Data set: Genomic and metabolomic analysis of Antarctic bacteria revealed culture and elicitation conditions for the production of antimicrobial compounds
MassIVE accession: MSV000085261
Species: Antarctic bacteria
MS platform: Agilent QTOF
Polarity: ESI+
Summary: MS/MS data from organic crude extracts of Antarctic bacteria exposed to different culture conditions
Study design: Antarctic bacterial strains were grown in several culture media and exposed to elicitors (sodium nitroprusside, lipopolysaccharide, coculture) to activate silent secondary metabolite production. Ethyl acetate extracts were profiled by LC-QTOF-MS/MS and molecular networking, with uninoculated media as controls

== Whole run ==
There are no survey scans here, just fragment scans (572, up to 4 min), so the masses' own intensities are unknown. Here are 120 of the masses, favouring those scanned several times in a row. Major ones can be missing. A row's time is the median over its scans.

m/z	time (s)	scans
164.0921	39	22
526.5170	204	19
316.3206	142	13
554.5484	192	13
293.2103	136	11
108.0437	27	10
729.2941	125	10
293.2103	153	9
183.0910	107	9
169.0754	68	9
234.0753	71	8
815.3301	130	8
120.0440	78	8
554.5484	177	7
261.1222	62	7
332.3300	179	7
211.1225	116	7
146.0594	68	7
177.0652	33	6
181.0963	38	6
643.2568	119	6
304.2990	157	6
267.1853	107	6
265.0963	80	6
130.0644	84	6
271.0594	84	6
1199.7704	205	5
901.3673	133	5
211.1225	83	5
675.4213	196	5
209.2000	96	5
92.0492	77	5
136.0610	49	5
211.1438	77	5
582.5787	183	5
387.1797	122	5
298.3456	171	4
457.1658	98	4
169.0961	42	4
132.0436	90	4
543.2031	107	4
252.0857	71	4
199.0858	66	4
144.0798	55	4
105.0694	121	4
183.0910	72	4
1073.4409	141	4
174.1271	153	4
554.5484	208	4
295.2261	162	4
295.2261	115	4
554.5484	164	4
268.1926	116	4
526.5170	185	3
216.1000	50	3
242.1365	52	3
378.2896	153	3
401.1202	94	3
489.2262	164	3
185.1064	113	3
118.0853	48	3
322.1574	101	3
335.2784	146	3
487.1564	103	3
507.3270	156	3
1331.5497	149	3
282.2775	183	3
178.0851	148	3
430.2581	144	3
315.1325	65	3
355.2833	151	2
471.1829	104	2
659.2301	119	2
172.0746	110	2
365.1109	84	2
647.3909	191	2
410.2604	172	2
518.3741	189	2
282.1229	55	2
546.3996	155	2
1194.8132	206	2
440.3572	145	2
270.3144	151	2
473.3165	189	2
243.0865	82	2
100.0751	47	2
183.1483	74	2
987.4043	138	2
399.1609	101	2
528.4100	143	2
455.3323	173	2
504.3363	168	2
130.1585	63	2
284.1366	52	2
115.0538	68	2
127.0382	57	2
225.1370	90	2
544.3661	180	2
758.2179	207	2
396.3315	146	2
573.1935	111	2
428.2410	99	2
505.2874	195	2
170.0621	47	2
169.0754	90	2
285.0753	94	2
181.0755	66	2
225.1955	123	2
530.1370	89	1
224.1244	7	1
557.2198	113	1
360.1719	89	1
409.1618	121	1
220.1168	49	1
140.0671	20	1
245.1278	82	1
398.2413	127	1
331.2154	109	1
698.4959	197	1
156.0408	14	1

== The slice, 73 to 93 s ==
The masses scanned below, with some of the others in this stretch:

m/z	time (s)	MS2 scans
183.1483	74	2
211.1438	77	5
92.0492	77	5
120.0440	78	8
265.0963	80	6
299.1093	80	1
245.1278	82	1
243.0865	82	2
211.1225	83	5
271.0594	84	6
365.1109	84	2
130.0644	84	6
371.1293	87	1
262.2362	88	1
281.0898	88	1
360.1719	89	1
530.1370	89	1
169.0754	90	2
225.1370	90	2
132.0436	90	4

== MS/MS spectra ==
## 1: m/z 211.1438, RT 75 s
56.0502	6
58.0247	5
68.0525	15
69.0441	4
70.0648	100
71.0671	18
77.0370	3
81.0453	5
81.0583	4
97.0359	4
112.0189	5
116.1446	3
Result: C11H19N2O2+; most likely C11H18N2O2 as [M+H]+. No structure assigned. Estimated probability 0.95. Likely class: Carboxylic acids and derivatives.
Annotated peaks: 81.0453 = C4H5N2+; 70.0648 = C4H8N+; 56.0502 = C3H6N+
Structure candidates for C11H18N2O2 [M+H]+, most likely first: Cyclo(proline-leucine), CC(C)CC1NC(=O)C2CCCN2C1=O (49%); none of these (51%)

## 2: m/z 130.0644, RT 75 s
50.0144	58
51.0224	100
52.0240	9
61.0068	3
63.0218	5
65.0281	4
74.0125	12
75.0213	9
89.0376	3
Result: Neutral formula C9H7N ([M+H]+); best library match Quinoline, SMILES c1ccc2cccnc2c1. Regioisomers cannot be ruled out by MS2. Class: Organoheterocyclic compounds / Quinolines and derivatives.
Annotated peaks: 63.0218 = C5H3+; 51.0224 = C4H3+

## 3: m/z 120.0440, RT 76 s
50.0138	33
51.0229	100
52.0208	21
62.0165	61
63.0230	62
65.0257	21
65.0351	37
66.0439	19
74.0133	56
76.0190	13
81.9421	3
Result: Ion formula C7H6NO+; adduct and structure open. Estimated probability 0.99.
Annotated peaks: 63.0230 = C5H3+; 51.0229 = C4H3+

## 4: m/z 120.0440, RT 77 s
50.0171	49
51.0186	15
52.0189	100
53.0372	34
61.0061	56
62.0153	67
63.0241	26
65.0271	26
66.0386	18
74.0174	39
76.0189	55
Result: Ion formula C7H6NO+; adduct and structure open. Estimated probability 0.98.
Annotated peaks: 63.0241 = C5H3+; 53.0372 = C4H5+; 52.0189 = C3H2N+

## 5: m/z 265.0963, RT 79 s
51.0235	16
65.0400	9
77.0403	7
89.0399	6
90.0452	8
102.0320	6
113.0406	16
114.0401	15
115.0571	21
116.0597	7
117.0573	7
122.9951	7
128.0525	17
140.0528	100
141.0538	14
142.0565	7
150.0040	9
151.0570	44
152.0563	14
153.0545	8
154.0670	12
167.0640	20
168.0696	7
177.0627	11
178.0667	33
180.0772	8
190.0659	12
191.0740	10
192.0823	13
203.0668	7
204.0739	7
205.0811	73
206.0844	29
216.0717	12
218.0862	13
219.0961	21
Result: C16H13N2O2+; most likely C16H12N2O2 as [M+H]+. No structure assigned. Some main peaks are unassigned, so the spectrum may be mixed.

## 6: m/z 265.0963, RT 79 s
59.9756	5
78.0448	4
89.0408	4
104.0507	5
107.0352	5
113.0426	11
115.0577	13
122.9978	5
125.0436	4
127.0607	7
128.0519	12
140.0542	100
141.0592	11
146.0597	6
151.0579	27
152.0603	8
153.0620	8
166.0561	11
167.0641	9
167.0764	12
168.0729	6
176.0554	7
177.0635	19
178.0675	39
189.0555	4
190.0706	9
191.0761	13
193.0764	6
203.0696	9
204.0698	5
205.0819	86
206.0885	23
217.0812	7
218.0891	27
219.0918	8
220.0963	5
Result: C16H13N2O2+; most likely C16H12N2O2 as [M+H]+. No structure assigned. Some main peaks are unassigned, so the spectrum may be mixed.

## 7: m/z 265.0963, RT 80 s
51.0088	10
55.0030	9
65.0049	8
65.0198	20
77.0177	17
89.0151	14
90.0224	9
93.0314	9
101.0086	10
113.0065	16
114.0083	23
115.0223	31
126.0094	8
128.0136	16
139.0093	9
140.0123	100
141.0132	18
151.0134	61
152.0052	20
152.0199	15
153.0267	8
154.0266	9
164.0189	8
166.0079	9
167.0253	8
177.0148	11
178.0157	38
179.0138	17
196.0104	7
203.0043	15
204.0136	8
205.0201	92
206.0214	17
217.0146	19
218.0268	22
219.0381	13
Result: Ion formula probably C16H13N2O2+. This scan alone may not settle the call. Some main peaks are unassigned, so the spectrum may be mixed.

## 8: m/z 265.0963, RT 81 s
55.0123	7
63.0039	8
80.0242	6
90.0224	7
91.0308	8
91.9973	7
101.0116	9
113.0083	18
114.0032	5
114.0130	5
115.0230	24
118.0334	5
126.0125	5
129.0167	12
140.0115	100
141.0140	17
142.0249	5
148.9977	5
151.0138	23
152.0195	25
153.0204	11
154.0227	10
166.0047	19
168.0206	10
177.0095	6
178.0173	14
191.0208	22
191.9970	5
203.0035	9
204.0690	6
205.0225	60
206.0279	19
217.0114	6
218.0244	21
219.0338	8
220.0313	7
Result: Ion formula C16H13N2O2+; adduct and structure open. This scan alone may not settle the call. Some main peaks are unassigned, so the spectrum may be mixed.

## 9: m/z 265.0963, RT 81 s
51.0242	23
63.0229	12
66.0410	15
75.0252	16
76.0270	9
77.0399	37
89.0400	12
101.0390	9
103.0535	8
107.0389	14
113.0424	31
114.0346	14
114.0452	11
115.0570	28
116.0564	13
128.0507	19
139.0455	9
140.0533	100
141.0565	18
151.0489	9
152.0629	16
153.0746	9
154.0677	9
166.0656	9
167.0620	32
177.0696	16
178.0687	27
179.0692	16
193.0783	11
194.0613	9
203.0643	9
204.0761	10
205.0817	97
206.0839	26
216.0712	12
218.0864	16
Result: C16H13N2O2+; most likely C16H12N2O2 as [M+H]+. No structure assigned. Some main peaks are unassigned, so the spectrum may be mixed.

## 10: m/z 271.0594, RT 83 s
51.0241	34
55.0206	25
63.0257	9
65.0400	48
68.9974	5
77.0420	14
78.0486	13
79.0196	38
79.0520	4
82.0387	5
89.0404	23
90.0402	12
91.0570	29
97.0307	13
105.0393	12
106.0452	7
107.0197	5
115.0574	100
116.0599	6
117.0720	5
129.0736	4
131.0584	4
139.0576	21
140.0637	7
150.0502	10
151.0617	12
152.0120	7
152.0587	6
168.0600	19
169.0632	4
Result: Ion formula probably C15H11O5+. This scan alone may not settle the call. Some main peaks are unassigned, so the spectrum may be mixed.

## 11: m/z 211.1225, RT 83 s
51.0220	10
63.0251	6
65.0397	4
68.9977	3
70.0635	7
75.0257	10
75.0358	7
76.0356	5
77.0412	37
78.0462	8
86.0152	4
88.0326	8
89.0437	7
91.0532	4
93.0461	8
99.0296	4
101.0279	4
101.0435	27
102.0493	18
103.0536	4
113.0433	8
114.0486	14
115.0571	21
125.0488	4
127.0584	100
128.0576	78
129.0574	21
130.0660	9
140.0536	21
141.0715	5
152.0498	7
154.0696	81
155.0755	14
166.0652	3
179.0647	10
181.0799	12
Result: Ion formula C14H15N2+; adduct and structure open. This scan alone may not settle the call. Some main peaks are unassigned, so the spectrum may be mixed.

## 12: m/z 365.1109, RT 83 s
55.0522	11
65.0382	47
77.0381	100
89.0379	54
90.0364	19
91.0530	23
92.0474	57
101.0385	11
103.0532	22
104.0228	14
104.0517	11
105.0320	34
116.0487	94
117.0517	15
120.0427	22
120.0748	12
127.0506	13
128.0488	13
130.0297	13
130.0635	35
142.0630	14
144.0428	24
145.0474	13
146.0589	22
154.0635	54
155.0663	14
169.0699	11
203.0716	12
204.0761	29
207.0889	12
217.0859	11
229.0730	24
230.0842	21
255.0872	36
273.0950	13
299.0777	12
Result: By mass alone: 101.0385 C8H5+. Ranked ion formulas (unconfirmed): C20H17N2O5+, score 0.34.

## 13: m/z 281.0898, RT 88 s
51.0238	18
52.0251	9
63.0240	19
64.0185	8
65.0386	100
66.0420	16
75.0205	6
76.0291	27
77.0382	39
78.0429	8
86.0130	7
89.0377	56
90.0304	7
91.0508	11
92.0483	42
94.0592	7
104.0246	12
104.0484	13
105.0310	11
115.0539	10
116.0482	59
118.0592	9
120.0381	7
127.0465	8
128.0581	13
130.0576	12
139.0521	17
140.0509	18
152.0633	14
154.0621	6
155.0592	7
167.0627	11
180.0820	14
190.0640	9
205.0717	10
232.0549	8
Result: Ion formula probably C16H13N2O3+. This scan alone may not settle the call. Estimated probability 0.74.
Annotated peaks: 190.0640 = C14H8N+; 180.0820 = C13H10N+; 155.0592 = C10H7N2+; 139.0521 = C11H7+; 116.0482 = C8H6N+; 115.0539 = C9H7+; 104.0484 = C7H6N+; 92.0483 = C6H6N+; 89.0377 = C7H5+; 77.0382 = C6H5+; 65.0386 = C5H5+; 64.0185 = C4H2N+; 63.0240 = C5H3+; 51.0238 = C4H3+

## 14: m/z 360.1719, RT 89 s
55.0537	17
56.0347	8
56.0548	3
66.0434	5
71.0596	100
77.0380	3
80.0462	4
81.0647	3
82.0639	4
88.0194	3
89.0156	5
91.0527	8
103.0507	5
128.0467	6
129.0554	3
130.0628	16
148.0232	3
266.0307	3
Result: By mass alone: 71.0596 C3H7N2+, 55.0537 C4H7+.

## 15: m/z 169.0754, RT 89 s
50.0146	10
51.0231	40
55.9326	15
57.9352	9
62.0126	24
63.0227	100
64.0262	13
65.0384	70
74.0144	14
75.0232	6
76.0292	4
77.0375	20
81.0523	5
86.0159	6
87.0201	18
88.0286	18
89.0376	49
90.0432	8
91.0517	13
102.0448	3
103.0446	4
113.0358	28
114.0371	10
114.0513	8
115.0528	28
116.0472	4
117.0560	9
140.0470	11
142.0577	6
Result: Tentatively Norharman, c1ccc2c(c1)[nH]c1cnccc12 (C11H8N2, [M+H]+). Estimated probability 0.52.
Annotated peaks: 115.0528 = C9H7+; 89.0376 = C7H5+; 77.0375 = C6H5+; 65.0384 = C5H5+; 63.0227 = C5H3+; 51.0231 = C4H3+
Structure candidates for C11H8N2 [M+H]+, most likely first: Norharman, c1ccc2c(c1)[nH]c1cnccc12 (52%); C1=Cc2c[nH]c3cccc(c23)C=N1 (4%); none of these (44%)

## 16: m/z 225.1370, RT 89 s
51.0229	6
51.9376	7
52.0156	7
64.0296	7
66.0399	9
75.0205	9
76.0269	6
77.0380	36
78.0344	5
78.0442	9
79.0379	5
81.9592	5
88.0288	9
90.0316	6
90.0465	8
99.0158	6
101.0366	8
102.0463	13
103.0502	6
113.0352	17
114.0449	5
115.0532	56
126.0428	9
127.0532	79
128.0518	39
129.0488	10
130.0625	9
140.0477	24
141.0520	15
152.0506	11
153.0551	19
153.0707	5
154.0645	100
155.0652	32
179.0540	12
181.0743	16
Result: C15H17N2+; most likely C15H16N2 as [M+H]+. No structure assigned. Estimated probability 0.83.
Annotated peaks: 181.0743 = C12H9N2+; 154.0645 = C11H8N+; 153.0707 = C12H9+; 152.0506 = C11H6N+; 140.0477 = C10H6N+; 127.0532 = C10H7+; 115.0532 = C9H7+; 78.0344 = C5H4N+; 77.0380 = C6H5+; 51.0229 = C4H3+
Structure candidates for C15H16N2 [M+H]+, most likely first: 1-butyl-9H-pyrido[3,4-b]indole, CCCCc1nccc2c1[nH]c1ccccc12 (23%); 1-(2-methylpropyl)-9H-pyrido[3,4-b]indole, CC(C)Cc1nccc2c1[nH]c1ccccc12 (17%); none of these (60%)

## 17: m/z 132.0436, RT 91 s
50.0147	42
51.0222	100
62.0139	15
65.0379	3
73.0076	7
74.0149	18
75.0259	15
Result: Ion formula C8H6NO+; adduct and structure open. Estimated probability 0.99.
Annotated peaks: 51.0222 = C4H3+

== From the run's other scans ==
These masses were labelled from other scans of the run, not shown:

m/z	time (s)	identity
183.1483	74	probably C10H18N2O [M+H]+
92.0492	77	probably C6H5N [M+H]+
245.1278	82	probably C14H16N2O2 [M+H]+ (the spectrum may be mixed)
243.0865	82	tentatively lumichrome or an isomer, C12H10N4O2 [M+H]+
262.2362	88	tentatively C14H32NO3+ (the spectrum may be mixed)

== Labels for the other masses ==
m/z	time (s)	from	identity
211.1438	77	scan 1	probably C11H18N2O2 [M+H]+
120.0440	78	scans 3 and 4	C7H6NO+
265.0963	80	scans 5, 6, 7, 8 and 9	probably C16H12N2O2 [M+H]+ (the spectrum may be mixed)
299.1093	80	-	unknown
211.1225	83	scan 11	probably C14H15N2+ (the spectrum may be mixed)
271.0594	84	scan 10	tentatively C15H11O5+ (the spectrum may be mixed)
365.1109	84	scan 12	unknown
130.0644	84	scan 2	putatively Quinoline, C9H7N [M+H]+
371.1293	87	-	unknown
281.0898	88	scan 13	tentatively C16H13N2O3+
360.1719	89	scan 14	unknown
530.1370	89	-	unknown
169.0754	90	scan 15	tentatively Norharman, C11H8N2 [M+H]+
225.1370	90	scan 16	probably C15H16N2 [M+H]+
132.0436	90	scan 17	C8H6NO+